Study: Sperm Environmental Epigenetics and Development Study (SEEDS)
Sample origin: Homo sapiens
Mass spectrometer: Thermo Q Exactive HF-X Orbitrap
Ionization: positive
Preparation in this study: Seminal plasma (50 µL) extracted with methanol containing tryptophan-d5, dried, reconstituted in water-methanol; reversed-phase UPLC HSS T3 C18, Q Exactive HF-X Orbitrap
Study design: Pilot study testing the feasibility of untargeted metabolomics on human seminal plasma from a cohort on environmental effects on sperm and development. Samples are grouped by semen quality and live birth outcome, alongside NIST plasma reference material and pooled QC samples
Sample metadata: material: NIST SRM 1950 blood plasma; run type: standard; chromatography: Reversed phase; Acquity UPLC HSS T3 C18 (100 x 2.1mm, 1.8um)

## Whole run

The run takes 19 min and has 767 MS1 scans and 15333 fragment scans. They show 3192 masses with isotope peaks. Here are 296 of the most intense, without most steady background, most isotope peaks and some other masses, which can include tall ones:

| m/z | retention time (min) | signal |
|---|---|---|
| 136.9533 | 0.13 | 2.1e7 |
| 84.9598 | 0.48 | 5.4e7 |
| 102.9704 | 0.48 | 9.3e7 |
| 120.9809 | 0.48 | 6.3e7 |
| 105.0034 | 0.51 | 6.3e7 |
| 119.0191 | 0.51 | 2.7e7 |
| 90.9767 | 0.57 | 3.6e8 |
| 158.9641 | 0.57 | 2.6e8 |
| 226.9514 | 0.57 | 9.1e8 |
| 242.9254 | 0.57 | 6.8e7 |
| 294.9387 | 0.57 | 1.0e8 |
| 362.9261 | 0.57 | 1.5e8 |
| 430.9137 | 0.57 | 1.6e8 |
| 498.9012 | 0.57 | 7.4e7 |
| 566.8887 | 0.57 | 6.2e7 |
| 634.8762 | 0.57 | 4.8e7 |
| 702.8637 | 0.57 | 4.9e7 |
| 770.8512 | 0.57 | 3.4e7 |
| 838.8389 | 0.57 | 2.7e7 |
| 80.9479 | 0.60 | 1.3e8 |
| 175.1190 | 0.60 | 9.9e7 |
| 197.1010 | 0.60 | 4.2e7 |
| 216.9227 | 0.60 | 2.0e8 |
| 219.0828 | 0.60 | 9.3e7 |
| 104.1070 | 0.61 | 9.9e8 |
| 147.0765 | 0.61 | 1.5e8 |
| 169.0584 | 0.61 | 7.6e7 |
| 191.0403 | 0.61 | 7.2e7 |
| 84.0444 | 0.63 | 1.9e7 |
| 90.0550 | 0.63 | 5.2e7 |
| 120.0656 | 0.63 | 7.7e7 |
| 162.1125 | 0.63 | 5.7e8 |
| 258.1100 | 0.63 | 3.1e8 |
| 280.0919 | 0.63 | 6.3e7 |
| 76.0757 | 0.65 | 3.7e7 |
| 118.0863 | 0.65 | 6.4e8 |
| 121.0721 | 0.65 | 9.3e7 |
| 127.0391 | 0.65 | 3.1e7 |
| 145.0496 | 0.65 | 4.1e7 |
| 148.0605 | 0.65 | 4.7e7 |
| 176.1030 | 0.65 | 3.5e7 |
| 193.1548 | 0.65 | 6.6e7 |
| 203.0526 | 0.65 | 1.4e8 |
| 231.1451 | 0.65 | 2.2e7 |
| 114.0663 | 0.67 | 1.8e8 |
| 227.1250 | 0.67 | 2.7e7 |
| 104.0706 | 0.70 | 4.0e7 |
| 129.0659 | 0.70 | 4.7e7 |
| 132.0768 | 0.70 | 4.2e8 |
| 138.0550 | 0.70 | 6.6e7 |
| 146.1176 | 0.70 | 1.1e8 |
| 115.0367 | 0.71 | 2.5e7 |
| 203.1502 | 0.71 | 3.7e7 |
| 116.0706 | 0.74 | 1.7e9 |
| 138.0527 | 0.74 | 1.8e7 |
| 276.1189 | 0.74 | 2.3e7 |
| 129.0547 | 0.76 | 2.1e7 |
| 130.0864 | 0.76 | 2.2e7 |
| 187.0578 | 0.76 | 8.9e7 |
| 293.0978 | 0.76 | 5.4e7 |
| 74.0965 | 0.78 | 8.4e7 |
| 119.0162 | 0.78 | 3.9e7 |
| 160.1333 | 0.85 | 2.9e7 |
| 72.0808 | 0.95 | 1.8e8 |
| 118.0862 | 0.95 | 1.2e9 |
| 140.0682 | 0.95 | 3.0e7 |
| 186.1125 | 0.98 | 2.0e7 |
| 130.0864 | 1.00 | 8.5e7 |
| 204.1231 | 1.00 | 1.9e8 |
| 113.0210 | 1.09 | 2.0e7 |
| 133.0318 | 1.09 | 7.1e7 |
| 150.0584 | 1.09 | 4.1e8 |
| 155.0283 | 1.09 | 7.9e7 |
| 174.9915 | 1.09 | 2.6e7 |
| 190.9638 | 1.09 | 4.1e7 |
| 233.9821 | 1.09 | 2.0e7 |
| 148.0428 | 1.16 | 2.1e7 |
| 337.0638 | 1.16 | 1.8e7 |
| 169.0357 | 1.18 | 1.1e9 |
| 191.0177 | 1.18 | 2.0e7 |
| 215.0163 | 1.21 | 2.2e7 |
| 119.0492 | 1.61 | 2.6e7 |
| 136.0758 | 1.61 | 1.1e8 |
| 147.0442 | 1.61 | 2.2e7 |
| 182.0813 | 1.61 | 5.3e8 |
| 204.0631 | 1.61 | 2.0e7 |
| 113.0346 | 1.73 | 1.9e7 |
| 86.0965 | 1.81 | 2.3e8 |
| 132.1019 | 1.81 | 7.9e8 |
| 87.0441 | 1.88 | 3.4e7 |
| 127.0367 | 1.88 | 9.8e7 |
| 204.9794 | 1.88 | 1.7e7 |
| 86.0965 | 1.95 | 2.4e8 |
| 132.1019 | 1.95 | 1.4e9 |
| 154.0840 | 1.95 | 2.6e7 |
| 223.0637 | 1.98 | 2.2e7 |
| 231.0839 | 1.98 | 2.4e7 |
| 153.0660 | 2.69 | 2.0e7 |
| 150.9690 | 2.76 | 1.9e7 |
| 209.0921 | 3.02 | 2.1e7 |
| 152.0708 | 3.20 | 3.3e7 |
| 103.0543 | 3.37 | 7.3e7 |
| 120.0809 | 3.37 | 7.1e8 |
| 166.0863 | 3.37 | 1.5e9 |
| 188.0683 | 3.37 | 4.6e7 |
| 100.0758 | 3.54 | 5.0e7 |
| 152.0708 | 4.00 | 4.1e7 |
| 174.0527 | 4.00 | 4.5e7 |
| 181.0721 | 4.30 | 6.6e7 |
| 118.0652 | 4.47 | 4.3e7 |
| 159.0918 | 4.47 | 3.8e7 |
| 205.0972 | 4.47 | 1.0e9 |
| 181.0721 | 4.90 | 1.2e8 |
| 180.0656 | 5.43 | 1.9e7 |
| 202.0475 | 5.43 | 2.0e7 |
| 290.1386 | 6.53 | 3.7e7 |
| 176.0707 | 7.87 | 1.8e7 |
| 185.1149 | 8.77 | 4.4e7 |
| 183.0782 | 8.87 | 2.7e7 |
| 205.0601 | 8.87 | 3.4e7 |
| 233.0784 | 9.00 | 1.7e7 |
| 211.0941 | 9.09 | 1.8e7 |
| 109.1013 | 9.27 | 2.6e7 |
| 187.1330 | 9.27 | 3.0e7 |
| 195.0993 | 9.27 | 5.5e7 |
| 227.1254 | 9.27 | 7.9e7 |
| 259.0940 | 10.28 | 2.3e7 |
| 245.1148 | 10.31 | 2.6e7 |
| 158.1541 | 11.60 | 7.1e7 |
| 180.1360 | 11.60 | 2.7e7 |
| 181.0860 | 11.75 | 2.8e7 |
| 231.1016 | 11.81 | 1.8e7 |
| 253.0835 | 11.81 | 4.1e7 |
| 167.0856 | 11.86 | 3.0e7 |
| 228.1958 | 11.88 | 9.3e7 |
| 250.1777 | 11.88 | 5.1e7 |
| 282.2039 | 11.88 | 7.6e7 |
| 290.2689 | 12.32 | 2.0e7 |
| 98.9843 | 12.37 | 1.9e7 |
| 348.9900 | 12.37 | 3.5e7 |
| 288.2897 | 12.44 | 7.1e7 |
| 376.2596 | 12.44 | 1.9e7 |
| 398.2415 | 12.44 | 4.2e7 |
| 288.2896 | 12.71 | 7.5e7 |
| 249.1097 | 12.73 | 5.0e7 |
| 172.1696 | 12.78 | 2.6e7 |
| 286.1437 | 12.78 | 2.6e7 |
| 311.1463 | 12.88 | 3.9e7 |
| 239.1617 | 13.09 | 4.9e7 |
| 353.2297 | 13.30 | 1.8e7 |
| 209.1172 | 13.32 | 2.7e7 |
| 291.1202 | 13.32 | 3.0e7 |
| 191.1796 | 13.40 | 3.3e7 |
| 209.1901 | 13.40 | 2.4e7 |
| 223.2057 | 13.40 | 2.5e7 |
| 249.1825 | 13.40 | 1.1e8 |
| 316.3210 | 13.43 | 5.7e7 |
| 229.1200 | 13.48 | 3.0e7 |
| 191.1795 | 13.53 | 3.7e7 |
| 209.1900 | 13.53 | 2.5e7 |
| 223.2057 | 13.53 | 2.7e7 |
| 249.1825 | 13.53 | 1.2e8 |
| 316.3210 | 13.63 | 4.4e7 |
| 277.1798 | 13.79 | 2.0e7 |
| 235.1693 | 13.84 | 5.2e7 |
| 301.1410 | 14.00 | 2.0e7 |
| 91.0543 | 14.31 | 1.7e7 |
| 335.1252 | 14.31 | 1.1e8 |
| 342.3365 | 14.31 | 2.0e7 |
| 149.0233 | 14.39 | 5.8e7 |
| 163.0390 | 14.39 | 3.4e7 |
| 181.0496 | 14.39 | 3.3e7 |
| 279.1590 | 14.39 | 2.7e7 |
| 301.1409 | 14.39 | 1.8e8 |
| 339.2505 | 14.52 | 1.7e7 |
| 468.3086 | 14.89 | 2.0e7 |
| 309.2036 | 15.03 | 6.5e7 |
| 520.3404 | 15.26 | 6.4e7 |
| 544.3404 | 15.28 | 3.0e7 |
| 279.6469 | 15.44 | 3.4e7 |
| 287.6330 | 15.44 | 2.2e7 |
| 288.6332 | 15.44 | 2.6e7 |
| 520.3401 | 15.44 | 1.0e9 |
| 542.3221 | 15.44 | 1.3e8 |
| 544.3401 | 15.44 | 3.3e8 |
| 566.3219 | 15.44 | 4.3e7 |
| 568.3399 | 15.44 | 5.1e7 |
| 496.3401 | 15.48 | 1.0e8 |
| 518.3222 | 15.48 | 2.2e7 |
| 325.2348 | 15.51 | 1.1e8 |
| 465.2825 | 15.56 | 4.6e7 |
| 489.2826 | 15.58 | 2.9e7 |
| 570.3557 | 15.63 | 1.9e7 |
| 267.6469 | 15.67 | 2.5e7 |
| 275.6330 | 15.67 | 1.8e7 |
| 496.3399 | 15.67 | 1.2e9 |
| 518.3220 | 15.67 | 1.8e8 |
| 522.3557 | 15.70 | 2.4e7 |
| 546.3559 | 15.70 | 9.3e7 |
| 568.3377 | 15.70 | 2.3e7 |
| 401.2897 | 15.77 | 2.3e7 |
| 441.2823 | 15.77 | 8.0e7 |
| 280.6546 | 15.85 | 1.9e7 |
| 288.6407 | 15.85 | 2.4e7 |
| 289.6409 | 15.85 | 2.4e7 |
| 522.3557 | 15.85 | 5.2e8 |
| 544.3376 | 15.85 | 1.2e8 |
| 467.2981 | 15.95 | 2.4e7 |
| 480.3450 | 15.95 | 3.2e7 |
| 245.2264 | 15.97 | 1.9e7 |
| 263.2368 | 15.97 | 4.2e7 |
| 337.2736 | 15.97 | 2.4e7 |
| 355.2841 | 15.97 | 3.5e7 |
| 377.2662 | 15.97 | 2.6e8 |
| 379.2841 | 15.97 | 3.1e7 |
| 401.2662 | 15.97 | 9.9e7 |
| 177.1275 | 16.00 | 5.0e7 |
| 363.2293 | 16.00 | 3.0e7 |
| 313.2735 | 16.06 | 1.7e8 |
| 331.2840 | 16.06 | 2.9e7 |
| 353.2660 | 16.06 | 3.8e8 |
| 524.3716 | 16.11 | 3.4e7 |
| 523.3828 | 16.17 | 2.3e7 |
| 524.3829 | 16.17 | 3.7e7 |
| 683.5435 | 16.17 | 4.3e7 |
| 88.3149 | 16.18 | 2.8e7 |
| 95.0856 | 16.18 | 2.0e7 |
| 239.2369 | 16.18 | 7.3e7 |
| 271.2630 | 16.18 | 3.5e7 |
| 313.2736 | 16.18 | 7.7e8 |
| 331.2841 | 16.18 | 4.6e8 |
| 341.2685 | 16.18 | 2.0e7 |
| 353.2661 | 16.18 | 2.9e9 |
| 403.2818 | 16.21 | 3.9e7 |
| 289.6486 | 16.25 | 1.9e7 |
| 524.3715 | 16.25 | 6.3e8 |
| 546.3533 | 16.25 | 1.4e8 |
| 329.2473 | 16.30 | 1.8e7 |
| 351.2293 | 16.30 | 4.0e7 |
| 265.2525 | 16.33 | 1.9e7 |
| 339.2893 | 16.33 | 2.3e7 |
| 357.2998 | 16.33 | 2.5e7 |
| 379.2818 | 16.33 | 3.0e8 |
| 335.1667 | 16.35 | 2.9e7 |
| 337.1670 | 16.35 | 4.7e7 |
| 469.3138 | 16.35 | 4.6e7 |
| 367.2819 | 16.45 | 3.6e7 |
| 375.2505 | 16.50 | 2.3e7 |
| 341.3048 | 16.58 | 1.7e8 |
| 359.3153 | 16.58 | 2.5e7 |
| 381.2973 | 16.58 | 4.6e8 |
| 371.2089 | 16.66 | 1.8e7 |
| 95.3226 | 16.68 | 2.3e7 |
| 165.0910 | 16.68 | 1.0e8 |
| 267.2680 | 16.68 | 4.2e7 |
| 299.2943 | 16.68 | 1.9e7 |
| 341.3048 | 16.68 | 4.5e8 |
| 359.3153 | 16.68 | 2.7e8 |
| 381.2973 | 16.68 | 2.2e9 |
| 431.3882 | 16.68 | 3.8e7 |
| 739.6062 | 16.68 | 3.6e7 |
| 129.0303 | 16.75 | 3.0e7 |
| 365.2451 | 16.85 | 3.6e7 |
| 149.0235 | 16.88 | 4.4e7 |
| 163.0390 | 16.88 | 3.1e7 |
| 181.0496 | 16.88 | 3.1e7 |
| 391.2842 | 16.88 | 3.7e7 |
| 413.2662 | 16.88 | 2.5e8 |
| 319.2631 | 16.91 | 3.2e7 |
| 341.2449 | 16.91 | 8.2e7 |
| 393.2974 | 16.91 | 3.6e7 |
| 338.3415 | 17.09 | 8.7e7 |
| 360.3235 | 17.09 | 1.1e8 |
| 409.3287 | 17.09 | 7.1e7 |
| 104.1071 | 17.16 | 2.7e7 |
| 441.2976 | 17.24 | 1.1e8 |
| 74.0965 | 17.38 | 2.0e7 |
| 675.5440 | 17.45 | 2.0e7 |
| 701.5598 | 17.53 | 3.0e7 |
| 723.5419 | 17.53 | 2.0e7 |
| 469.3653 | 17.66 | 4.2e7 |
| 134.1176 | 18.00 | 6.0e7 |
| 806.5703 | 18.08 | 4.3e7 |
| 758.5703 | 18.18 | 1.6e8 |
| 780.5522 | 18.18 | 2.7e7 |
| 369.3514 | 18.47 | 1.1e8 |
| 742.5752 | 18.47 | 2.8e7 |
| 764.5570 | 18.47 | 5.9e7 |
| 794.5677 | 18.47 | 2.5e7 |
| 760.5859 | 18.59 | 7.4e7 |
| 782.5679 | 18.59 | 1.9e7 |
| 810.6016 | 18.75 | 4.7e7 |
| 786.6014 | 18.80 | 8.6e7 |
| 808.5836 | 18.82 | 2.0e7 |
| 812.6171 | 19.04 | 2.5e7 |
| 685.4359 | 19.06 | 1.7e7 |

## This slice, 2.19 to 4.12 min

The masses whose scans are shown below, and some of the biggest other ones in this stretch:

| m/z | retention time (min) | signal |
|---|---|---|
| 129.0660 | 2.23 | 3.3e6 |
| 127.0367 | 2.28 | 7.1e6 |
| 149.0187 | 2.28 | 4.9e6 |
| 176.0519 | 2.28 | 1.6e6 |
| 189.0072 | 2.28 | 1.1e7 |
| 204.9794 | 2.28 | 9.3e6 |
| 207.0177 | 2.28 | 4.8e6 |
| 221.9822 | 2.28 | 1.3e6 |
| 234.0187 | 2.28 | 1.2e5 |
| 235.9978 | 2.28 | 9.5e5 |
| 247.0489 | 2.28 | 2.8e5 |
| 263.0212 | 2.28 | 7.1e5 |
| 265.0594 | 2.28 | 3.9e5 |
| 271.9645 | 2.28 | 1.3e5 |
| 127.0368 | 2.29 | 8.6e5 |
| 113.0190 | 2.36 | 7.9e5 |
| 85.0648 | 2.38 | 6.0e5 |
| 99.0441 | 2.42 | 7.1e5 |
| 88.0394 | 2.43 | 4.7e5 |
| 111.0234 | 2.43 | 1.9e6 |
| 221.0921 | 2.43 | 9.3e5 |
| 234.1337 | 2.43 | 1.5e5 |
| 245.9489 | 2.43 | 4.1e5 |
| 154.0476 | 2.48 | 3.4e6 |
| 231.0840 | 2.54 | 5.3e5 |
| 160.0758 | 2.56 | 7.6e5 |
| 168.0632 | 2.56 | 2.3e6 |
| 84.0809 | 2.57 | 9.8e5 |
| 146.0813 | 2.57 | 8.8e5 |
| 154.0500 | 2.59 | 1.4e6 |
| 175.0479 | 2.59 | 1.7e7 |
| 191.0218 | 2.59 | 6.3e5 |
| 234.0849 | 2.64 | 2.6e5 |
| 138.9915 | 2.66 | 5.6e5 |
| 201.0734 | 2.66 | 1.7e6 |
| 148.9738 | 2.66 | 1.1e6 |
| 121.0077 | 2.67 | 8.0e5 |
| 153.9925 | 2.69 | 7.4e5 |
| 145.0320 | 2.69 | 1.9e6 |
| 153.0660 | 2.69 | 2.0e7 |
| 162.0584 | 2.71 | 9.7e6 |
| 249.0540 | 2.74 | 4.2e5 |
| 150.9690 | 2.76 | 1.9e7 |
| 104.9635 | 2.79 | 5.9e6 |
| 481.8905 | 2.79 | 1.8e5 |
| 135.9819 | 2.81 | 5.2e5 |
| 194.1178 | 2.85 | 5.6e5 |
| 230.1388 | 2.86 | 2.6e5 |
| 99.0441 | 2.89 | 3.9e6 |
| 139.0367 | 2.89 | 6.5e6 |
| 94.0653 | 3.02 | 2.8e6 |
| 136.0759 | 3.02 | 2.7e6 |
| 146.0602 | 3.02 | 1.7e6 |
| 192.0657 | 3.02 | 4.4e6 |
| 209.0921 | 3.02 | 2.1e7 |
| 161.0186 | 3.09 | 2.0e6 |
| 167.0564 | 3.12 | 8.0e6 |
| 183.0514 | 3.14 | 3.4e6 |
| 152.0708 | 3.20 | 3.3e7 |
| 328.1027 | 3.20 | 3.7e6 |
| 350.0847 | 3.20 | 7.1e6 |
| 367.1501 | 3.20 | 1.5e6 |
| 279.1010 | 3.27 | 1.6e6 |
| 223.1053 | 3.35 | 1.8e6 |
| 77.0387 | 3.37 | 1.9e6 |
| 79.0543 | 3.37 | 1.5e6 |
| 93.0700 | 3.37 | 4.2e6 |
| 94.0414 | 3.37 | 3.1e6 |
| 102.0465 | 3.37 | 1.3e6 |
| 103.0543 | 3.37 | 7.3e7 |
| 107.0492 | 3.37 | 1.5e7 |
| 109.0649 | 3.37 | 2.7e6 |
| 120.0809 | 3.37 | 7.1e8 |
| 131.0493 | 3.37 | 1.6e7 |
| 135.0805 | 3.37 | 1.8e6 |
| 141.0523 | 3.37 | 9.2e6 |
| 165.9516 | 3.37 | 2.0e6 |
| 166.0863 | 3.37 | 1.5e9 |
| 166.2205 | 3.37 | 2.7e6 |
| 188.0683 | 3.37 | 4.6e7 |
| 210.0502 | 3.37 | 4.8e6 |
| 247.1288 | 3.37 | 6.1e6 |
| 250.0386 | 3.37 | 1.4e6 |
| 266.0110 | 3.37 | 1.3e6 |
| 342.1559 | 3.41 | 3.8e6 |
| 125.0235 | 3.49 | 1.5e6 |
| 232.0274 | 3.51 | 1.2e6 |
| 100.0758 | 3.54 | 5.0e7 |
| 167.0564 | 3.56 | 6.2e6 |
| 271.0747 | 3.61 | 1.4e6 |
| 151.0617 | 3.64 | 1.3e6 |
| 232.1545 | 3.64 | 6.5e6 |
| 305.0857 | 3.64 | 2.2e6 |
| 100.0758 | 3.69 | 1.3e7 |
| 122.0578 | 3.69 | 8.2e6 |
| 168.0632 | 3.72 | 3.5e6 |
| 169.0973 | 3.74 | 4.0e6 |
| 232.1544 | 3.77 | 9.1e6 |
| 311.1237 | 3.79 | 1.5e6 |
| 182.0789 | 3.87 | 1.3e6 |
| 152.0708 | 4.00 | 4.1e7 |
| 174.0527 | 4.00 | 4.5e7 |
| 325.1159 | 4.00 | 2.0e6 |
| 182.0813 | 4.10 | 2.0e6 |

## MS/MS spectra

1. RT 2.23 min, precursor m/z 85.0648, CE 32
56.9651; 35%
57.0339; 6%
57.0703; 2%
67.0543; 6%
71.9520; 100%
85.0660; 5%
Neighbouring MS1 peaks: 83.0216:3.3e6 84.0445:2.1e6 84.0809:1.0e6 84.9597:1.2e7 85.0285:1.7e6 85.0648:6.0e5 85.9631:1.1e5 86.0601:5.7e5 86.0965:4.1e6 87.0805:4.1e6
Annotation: Ion formula probably C5H9O+. This spectrum alone may not be enough to confirm it. The spectrum may be mixed.

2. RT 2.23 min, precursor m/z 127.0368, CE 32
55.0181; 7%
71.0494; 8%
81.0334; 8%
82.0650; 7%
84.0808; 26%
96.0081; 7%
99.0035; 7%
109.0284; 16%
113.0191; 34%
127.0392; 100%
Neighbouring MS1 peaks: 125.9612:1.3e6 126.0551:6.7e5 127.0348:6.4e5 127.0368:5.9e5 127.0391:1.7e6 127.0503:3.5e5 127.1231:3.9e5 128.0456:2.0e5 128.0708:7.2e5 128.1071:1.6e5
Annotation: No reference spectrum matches. No formula scored well. Fragments with one fitting formula: 96.0081 C4H2NO2+, 71.0494 C4H7O+, 55.0181 C3H3O+. The spectrum may be mixed.

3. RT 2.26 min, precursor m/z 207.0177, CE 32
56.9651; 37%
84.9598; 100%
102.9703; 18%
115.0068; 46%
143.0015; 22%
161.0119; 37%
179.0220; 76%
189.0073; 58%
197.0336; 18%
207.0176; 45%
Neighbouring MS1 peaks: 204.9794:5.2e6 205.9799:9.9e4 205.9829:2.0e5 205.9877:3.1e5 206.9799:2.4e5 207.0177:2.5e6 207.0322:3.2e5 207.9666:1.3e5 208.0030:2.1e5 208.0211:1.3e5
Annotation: Reads as calcium adduct ion (CaC5H11O6+).

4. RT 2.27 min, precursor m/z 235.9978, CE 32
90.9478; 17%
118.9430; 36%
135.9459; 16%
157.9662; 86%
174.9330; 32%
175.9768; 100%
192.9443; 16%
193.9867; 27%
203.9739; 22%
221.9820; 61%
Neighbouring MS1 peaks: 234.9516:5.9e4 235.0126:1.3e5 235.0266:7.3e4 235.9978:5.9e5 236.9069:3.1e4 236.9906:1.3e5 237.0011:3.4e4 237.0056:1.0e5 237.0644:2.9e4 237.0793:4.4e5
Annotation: Reads as inorganic or metal-containing ion.

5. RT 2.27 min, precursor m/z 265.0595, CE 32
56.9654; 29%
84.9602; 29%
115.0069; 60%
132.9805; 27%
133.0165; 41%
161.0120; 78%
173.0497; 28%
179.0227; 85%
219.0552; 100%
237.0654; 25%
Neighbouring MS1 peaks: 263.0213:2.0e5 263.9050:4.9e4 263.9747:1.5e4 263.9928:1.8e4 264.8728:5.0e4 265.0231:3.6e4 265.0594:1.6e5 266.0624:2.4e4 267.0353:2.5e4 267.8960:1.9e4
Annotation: Reads as calcium adduct ion (CaC9H16NO4Na+).

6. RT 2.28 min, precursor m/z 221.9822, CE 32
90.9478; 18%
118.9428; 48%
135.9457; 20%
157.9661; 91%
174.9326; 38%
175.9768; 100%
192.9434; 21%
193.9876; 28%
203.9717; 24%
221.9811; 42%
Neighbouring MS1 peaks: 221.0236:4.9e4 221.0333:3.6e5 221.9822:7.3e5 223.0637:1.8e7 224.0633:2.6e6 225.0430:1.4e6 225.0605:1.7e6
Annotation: Reads as inorganic or metal-containing ion.

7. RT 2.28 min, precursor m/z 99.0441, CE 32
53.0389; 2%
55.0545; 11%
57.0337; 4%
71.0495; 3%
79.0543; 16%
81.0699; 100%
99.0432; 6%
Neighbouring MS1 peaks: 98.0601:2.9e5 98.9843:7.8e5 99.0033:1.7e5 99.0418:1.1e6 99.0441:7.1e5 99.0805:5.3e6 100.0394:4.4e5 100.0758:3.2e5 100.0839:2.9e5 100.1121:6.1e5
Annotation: C5H7O2+; most likely C5H6O2 as [M+H]+. No structure assigned. Some main peaks are unassigned, so the spectrum may be mixed. The spectrum may be mixed.

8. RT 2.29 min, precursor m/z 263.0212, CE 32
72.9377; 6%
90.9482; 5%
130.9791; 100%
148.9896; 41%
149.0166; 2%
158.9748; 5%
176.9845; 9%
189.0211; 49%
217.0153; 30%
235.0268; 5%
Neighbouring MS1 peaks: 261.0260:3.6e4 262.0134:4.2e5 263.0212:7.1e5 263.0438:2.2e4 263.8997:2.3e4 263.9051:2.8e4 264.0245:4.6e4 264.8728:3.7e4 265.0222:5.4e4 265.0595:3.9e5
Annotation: Reads as iron adduct ion (FeC8H15O6+).

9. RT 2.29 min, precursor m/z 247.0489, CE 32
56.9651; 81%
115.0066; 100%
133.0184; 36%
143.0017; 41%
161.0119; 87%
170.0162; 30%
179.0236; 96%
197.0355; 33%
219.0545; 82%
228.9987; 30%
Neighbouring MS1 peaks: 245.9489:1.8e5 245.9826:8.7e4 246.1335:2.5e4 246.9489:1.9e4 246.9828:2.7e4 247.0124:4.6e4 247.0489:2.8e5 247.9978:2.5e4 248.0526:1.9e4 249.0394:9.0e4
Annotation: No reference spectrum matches. No formula scored well. Neutral losses: CO to 219.0545, C5H8O4 to 115.0066.

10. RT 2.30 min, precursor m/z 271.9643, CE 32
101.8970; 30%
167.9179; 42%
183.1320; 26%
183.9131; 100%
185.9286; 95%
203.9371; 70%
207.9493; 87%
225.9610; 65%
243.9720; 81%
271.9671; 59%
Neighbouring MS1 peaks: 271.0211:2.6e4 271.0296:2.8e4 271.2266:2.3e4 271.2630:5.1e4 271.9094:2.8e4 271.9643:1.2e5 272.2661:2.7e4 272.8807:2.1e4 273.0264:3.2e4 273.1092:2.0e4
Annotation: Reads as inorganic or metal-containing ion. The spectrum may be mixed.

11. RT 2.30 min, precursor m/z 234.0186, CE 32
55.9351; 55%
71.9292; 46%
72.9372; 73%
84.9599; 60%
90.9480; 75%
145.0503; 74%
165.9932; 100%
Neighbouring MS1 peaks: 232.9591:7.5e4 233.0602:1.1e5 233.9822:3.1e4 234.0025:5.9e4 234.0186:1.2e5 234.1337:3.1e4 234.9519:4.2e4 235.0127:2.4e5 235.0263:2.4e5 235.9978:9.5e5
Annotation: Reads as inorganic or metal-containing ion. The spectrum may be mixed.

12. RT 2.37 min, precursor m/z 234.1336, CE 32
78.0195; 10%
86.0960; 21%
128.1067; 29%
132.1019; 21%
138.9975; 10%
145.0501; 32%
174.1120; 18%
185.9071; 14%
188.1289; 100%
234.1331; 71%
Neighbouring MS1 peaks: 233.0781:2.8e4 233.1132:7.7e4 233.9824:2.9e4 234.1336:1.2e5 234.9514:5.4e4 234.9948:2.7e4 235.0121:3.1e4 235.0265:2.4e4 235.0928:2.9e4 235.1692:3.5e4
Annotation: C10H20NO5+; most likely C10H19NO5 as [M+H]+. No structure assigned. Likely class: Carboxylic acids and derivatives.
Peak formulas, by exact mass: 78.0195: CH4NO3+ loss of C9H16O2; 86.0960: C5H12N+ loss of C5H8O5; 128.1067: C7H14NO+ loss of C3H6O4; 132.1019: C6H14NO2+ loss of C4H6O3; 145.0501: C6H9O4+ loss of C4H11NO; 174.1120: C8H16NO3+ loss of C2H4O2; 188.1289: C9H18NO3+ loss of CH2O2; 234.1331: C10H20NO5+ (precursor)
Ranked candidates for C10H19NO5 [M+H]+: CC(C)CC(NCC(O)CC(=O)O)C(=O)O (in silico) 16%; CC(C)CC(NCCC(O)C(=O)O)C(=O)O 11%; something else 73%

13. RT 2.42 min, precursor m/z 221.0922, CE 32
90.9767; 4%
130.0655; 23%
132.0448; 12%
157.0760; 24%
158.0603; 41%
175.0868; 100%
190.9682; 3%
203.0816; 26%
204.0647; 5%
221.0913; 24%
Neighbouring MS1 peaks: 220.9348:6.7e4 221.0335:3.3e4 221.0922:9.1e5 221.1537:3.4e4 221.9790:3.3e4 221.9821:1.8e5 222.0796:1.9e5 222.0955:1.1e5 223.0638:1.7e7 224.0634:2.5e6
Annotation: C11H13N2O3+; most likely C11H12N2O3 as [M+H]+. No structure assigned.
Peak formulas, by exact mass: 130.0655: C9H8N+ loss of C2H5NO3; 132.0448: C8H6NO+ loss of C3H7NO2; 157.0760: C10H9N2+ loss of CH2O2 + H2O; 158.0603: C10H8NO+ loss of CH5NO2; 175.0868: C10H11N2O+ loss of CH2O2; 203.0816: C11H11N2O2+ loss of H2O; 204.0647: C11H10NO3+ loss of NH3; 221.0913: C11H13N2O3+ (precursor)
Ranked candidates for C11H12N2O3 [M+H]+: Oxindolylalanine, NC(CC1C(=O)Nc2ccccc21)C(=O)O 45%; O=C(O)C1CC2c3ccccc3NOC2N1 4%; 2-(3-amino-2-oxo-3,4-dihydro-1H-quinolin-4-yl)acetic acid, NC1C(=O)Nc2ccccc2C1CC(=O)O 4%; O=C(O)C1CC2(O)c3ccccc3NC2N1 3%; something else 44%

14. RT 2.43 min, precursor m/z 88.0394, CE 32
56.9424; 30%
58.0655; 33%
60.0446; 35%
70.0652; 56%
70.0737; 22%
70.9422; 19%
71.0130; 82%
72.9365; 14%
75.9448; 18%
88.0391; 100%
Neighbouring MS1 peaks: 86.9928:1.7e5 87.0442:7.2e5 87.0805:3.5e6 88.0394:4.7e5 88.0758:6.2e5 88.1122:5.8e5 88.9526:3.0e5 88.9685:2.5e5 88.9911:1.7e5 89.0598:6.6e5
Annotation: C3H6NO2+; most likely C3H5NO2 as [M+H]+. No structure assigned. The spectrum may be mixed.

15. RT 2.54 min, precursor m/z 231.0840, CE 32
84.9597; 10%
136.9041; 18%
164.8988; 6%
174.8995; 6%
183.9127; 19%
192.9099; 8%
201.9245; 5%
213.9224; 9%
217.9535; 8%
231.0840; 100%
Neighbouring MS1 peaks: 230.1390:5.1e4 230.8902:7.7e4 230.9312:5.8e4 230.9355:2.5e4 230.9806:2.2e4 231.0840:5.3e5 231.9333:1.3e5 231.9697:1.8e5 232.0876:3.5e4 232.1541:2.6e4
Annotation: Reads as inorganic or metal-containing ion.

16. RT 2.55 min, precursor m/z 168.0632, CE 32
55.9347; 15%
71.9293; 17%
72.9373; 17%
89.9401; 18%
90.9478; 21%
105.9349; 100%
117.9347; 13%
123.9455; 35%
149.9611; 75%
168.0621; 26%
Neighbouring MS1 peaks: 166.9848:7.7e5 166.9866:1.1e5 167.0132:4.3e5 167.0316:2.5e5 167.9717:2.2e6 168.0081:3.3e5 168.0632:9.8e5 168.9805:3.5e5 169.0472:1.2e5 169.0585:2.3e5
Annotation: Ion formula C6H11NNaO3+; adduct and structure open. Another ion of the same compound would help confirm this. Some main peaks are unassigned, so the spectrum may be mixed. The spectrum may be mixed.

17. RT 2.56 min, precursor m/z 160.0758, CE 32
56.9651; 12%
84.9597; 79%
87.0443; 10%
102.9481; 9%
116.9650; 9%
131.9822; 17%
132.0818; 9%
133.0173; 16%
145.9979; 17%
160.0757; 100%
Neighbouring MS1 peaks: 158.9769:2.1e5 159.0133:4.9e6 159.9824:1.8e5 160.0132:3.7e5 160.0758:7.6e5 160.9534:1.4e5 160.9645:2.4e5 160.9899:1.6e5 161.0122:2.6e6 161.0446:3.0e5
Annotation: Ion formula probably C10H10NO+. May be an in-source fragment. The spectrum may be mixed.

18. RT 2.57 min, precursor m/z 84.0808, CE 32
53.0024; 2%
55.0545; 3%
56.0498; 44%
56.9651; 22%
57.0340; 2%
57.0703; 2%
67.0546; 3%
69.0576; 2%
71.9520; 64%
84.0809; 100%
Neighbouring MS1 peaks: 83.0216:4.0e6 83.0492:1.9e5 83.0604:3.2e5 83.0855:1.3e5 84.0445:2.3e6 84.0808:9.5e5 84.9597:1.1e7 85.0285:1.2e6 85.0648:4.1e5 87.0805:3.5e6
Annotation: Ion formula C5H10N+; adduct and structure open. The spectrum may be mixed.

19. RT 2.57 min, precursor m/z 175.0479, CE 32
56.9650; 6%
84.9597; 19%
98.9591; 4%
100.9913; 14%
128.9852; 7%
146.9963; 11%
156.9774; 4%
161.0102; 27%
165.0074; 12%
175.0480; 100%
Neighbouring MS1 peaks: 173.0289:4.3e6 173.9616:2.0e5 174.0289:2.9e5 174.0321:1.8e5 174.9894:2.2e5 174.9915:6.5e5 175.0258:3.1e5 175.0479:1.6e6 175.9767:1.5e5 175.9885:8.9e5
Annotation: Ion formula C7H8N2NaO2+; adduct and structure open. Another ion of the same compound would help confirm this. The spectrum may be mixed.

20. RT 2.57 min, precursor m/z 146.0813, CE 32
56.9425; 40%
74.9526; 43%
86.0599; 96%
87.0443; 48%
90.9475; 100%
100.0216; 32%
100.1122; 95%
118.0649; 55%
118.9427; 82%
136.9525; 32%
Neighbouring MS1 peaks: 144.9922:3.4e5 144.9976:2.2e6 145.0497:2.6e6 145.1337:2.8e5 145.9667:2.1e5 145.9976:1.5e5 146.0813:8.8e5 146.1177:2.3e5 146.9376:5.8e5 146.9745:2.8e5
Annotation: C6H12NO3+; most likely C6H11NO3 as [M+H]+. No structure assigned. Some main peaks are unassigned, so the spectrum may be mixed. The spectrum may be mixed.

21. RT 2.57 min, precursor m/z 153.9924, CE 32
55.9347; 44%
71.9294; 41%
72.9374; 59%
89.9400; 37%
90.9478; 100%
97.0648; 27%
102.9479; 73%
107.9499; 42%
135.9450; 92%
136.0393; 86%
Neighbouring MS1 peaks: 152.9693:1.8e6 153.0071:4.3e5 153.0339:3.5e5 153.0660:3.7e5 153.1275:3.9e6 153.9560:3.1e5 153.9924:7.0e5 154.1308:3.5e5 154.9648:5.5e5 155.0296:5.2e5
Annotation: Reads as inorganic or metal-containing ion. The spectrum may be mixed.

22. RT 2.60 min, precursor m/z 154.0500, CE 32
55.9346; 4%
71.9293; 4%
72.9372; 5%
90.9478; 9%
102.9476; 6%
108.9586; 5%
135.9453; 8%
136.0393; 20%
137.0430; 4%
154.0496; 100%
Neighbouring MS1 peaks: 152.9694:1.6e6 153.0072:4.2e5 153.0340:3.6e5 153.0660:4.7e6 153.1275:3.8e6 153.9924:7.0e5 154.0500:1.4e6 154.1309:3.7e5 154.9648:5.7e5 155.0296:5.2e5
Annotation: C7H8NO3+; most likely C7H7NO3 as [M+H]+. No structure assigned. The spectrum may be mixed.

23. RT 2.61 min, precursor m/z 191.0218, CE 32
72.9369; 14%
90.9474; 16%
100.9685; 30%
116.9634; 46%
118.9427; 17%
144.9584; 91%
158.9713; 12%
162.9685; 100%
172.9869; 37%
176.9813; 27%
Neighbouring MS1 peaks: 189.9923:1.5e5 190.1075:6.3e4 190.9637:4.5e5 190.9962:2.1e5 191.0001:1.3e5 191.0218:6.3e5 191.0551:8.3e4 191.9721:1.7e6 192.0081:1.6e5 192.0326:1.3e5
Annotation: Ion formula C7H8KN2O2+; adduct and structure open. Another ion of the same compound would help confirm this. Some main peaks are unassigned, so the spectrum may be mixed. The spectrum may be mixed.

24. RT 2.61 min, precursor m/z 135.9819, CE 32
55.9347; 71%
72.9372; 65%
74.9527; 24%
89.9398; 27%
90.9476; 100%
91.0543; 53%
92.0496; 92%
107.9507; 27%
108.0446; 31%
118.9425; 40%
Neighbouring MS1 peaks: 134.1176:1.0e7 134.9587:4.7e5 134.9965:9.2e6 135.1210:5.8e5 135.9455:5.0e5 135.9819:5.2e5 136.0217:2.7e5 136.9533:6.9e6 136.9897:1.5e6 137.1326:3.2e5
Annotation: Reads as inorganic or metal-containing ion. The spectrum may be mixed.

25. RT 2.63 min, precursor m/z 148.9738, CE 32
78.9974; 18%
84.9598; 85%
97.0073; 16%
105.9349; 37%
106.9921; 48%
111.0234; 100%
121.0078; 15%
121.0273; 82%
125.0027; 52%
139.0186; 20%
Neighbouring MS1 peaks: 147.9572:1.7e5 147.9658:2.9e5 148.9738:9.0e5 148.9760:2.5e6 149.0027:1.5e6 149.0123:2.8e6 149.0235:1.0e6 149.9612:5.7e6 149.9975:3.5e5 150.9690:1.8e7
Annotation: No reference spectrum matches. No formula scored well. The spectrum may be mixed.

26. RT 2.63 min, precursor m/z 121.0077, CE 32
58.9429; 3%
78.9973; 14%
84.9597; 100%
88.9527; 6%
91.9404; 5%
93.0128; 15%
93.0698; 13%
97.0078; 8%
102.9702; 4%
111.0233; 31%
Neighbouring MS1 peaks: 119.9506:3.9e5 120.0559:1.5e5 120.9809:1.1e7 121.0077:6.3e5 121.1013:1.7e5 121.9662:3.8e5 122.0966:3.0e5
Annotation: Reads as calcium adduct ion (CaC4H5N2+). A better scan would help confirm this. The spectrum may be mixed.

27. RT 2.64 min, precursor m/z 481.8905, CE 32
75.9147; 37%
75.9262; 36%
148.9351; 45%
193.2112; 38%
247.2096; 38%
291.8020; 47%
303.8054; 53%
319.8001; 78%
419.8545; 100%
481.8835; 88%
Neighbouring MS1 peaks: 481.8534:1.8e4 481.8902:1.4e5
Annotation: Reads as inorganic or metal-containing ion.

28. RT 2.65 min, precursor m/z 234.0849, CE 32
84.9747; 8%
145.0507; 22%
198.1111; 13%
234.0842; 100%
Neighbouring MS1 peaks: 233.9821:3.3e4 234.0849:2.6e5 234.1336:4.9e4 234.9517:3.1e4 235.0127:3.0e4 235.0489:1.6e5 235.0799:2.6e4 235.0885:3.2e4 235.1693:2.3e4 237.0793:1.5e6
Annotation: Ion formula probably C9H13N3NaO3+.
Peak formulas, by exact mass: 145.0507: C7H8NNaO+•; 234.0842: C9H13N3NaO3+ (precursor)

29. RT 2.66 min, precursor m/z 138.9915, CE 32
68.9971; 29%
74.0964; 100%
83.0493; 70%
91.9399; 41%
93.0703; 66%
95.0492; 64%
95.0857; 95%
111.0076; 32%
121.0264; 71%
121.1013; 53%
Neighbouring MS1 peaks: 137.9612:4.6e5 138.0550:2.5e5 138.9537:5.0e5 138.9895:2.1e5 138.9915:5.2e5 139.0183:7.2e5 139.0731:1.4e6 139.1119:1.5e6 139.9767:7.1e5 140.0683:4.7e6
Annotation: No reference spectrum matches. No formula scored well. The spectrum may be mixed.

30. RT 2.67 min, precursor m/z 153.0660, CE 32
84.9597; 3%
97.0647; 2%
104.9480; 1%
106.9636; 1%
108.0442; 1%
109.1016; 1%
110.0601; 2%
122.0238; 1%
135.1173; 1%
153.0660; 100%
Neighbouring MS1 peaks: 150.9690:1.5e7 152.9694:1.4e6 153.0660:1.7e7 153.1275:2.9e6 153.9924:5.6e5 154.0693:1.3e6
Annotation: Ion formula C7H9N2O2+; adduct and structure open.

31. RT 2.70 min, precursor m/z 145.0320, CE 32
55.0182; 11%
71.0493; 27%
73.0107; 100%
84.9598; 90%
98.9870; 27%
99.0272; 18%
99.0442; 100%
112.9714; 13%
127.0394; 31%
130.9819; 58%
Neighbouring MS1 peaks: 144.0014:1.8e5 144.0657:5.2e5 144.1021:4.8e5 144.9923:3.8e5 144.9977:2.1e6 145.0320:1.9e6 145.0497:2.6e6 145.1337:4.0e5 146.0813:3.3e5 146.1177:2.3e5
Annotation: Ion formula C6H9O2S+; adduct and structure open. Another ion of the same compound would help confirm this.
Peak formulas, by exact mass: 55.0182: C3H3O+ loss of C3H6OS; 71.0493: C4H7O+ loss of C2H2OS; 73.0107: C3H5S+ loss of C3H4O2; 99.0272: C5H7S+ loss of CH2O2; 99.0442: C5H7O2+ loss of CH2S

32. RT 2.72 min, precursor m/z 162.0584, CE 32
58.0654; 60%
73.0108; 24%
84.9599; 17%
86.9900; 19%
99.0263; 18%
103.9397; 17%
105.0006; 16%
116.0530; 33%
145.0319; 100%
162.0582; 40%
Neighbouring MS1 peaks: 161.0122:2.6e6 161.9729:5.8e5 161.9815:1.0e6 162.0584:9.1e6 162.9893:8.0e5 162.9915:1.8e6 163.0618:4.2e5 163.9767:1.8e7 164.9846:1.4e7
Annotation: Ion formula C6H12NO2S+; adduct and structure open.
Peak formulas, by exact mass: 58.0654: C3H8N+ loss of C3H4O2S; 73.0108: C3H5S+ loss of C3H7NO2; 86.9900: C3H3OS+ loss of C3H9NO; 99.0263: C5H7S+ loss of CH5NO2; 105.0006: C3H5O2S+ loss of C3H7N; 116.0530: C5H10NS+ loss of CH2O2; 145.0319: C6H9O2S+ loss of NH3; 162.0582: C6H12NO2S+ (precursor)

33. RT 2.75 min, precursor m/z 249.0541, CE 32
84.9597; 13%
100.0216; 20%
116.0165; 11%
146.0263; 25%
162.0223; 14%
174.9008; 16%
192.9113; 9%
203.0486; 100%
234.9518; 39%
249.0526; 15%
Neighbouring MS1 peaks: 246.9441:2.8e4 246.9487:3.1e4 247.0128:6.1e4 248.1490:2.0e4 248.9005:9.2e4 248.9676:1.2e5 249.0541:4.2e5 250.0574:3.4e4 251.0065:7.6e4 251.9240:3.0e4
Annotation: C8H13N2O5S+; most likely C8H12N2O5S as [M+H]+. No structure assigned. A better scan would help confirm this.
Peak formulas, by exact mass: 100.0216: C4H6NS+ loss of C4H7NO5; 116.0165: C4H6NOS+ loss of C4H7NO4; 146.0263: C5H8NO2S+ loss of C3H5NO3; 162.0223: C5H8NO3S+ loss of C3H5NO2; 203.0486: C7H11N2O3S+ loss of CH2O2; 249.0526: C8H13N2O5S+ (precursor)
Ranked candidates for C8H12N2O5S [M+H]+: CC1(C(=O)O)NC(C(=O)NCC(=O)O)CS1 (in silico) 16%; O=C(O)CNC(=O)C1CSCC(C(=O)O)N1 (in silico) 3%; something else 81%

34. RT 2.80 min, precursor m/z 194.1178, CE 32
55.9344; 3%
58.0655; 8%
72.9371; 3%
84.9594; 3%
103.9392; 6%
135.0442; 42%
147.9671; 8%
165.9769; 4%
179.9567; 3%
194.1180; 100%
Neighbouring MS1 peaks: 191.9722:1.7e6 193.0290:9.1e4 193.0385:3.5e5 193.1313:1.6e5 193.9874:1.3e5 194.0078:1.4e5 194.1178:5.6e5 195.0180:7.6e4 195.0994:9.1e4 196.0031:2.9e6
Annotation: C11H16NO2+; most likely C11H15NO2 as [M+H]+. No structure assigned.
Peak formulas, by exact mass: 58.0655: C3H8N+ loss of C8H8O2; 135.0442: C8H7O2+ loss of C3H9N; 194.1180: C11H16NO2+ (precursor)

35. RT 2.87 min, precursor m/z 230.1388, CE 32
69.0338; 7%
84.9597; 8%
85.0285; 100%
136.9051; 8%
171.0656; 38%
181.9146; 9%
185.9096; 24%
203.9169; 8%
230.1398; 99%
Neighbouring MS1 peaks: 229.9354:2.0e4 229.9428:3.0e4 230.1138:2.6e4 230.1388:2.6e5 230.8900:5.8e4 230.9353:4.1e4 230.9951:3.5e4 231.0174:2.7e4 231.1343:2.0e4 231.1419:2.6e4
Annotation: Ion formula C11H20NO4+; adduct and structure open.
Peak formulas, by exact mass: 69.0338: C4H5O+ loss of C7H15NO3; 85.0285: C4H5O2+ loss of C7H15NO2; 171.0656: C8H11O4+ loss of C3H9N; 230.1398: C11H20NO4+ (precursor)

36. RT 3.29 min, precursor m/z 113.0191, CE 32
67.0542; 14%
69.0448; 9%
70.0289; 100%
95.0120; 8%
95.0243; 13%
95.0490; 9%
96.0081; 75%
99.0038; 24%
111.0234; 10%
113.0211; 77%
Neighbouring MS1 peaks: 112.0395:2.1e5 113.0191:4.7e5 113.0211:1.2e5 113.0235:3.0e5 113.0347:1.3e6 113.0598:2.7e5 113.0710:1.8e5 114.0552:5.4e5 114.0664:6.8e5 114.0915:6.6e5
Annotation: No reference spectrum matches. No formula scored well. The spectrum may be mixed.

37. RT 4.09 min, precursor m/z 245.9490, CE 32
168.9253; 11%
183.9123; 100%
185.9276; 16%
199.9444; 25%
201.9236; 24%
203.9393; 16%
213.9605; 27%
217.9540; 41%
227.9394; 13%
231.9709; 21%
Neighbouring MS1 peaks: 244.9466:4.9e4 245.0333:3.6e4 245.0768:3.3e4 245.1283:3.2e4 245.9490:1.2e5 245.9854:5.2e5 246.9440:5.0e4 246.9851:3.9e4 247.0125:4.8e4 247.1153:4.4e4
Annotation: Reads as inorganic or metal-containing ion. The spectrum may be mixed.

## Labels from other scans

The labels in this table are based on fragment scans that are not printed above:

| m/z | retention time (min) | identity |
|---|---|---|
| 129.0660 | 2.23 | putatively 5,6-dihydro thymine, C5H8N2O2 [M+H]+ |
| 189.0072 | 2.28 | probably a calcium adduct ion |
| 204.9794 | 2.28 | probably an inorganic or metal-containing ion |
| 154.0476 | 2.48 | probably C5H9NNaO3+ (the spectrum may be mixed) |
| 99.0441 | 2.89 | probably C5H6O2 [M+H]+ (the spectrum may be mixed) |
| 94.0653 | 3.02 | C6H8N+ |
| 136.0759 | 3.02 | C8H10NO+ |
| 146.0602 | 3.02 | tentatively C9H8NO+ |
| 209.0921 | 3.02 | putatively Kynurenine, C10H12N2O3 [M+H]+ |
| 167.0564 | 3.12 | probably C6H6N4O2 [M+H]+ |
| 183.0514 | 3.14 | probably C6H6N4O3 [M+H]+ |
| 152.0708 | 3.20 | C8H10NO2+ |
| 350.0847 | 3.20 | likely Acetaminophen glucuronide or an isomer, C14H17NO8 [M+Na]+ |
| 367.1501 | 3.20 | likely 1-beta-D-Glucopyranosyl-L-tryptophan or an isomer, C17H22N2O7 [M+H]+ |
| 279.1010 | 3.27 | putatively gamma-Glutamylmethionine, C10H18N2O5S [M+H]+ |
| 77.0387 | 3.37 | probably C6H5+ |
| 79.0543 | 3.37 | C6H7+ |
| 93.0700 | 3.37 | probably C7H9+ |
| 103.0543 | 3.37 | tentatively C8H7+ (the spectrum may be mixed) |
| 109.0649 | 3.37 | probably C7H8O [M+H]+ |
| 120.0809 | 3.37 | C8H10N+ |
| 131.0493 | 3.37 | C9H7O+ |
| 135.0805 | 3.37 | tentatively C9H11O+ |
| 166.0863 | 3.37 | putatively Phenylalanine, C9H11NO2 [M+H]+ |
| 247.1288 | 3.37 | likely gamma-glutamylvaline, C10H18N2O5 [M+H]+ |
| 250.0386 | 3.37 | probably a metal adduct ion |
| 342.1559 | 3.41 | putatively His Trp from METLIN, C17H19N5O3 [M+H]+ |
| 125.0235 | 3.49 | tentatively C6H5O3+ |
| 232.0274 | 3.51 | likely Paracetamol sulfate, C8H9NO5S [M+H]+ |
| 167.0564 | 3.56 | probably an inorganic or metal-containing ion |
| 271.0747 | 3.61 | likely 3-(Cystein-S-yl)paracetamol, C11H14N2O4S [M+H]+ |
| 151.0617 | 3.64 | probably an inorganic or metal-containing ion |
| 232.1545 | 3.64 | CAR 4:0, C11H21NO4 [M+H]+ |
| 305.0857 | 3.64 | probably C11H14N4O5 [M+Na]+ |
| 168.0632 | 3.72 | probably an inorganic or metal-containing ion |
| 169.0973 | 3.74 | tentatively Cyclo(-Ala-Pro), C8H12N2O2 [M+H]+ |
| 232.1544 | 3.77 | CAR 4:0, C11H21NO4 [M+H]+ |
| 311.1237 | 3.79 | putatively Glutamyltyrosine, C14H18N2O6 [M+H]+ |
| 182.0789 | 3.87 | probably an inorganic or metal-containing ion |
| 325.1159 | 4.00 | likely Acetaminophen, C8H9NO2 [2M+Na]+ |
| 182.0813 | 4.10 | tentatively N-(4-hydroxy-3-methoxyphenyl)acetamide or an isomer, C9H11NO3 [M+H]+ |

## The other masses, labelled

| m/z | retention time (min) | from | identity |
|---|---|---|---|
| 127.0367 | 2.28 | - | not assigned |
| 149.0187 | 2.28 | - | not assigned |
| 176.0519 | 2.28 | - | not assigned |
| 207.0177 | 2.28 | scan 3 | probably a calcium adduct ion |
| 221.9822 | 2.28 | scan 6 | probably an inorganic or metal-containing ion |
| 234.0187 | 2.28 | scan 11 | probably an inorganic or metal-containing ion |
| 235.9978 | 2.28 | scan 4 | probably an inorganic or metal-containing ion |
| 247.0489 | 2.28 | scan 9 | not assigned |
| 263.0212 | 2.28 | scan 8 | probably an iron adduct ion |
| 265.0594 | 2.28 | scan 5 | probably a calcium adduct ion |
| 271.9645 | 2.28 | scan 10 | probably an inorganic or metal-containing ion |
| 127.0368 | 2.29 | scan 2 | not assigned |
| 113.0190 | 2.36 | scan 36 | not assigned |
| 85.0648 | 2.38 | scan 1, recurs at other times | tentatively C5H9O+ (the spectrum may be mixed) (perhaps background, or a peak's tail) |
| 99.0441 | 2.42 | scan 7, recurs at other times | probably C5H6O2 [M+H]+ (the spectrum may be mixed) (perhaps background, or a peak's tail) |
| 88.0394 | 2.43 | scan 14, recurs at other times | probably C3H5NO2 [M+H]+ (the spectrum may be mixed) (perhaps background, or a peak's tail) |
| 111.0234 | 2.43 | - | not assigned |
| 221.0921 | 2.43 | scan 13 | probably C11H12N2O3 [M+H]+ |
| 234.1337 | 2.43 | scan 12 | probably C10H19NO5 [M+H]+ |
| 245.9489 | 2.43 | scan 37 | probably an inorganic or metal-containing ion |
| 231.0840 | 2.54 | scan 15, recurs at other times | probably an inorganic or metal-containing ion (perhaps background, or a peak's tail) |
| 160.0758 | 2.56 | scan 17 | tentatively C10H10NO+ (the spectrum may be mixed) |
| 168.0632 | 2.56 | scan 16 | probably C6H11NNaO3+ (the spectrum may be mixed) |
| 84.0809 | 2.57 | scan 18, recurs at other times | probably C5H10N+ (the spectrum may be mixed) (perhaps background, or a peak's tail) |
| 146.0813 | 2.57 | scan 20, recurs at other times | probably C6H11NO3 [M+H]+ (the spectrum may be mixed) (perhaps background, or a peak's tail) |
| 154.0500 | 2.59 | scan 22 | probably C7H7NO3 [M+H]+ (the spectrum may be mixed) |
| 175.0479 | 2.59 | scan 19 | probably C7H8N2NaO2+ (the spectrum may be mixed) |
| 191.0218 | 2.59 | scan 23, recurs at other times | probably C7H8KN2O2+ (the spectrum may be mixed) (perhaps background, or a peak's tail) |
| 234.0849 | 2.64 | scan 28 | tentatively C9H13N3NaO3+ |
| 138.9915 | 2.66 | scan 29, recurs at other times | not assigned (perhaps background, or a peak's tail) |
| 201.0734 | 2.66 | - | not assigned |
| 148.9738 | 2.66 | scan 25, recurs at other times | not assigned (perhaps background, or a peak's tail) |
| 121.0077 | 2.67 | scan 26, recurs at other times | probably a calcium adduct ion (perhaps background, or a peak's tail) |
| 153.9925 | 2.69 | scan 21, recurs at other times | probably an inorganic or metal-containing ion (perhaps background, or a peak's tail) |
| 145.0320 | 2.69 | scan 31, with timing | C6H9O2S+, probably an in-source fragment of the molecule that gives 162.0584 (C6H12NO2S+) |
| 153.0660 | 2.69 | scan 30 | probably C7H9N2O2+ |
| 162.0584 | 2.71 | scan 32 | C6H12NO2S+ |
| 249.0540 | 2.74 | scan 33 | probably C8H12N2O5S [M+H]+ |
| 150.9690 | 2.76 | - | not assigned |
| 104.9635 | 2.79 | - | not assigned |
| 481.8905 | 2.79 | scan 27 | probably an inorganic or metal-containing ion |
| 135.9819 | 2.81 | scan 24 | probably an inorganic or metal-containing ion |
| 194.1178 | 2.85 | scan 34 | probably C11H15NO2 [M+H]+ |
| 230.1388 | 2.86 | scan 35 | C11H20NO4+ |
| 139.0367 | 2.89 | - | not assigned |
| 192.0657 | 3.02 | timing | probably [M+H-NH3]+ of the molecule that gives 209.0921 (putatively Kynurenine) |
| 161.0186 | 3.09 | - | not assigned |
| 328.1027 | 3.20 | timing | probably [M+H]+ of the molecule that gives 350.0847 (likely Acetaminophen glucuronide or an isomer) |
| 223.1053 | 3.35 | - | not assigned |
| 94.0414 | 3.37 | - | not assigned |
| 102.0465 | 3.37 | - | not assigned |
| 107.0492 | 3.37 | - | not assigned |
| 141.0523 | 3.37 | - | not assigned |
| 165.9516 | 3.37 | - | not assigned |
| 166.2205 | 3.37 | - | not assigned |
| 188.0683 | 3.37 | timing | probably [M+Na]+ of the molecule that gives 166.0863 (putatively Phenylalanine) |
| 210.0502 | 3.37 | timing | probably [M+2Na-H]+ of the molecule that gives 166.0863 (putatively Phenylalanine) |
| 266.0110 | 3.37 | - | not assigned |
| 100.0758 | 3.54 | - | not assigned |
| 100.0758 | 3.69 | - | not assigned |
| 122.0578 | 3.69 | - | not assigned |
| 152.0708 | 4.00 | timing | probably [M+H]+ of the molecule that gives 325.1159 (likely Acetaminophen) |
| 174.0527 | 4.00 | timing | probably [M+Na]+ of the molecule that gives 325.1159 (likely Acetaminophen) |

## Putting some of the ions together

- At 3.02 min, 2 masses probably come from one molecule, putatively Kynurenine (C10H12N2O3): 209.0921 [M+H]+ and 192.0657 [M+H-NH3]+.
- At 3.20 min, 2 masses probably come from one molecule, likely Acetaminophen glucuronide or an isomer (C14H17NO8): 350.0847 [M+Na]+ and 328.1027 [M+H]+.
- At 3.37 min, 3 masses probably come from one molecule, putatively Phenylalanine (C9H11NO2): 166.0863 [M+H]+, 188.0683 [M+Na]+ and 210.0502 [M+2Na-H]+.
- At 4.00 min, 3 masses probably come from one molecule, likely Acetaminophen (C8H9NO2): 325.1159 [2M+Na]+, 152.0708 [M+H]+ and 174.0527 [M+Na]+.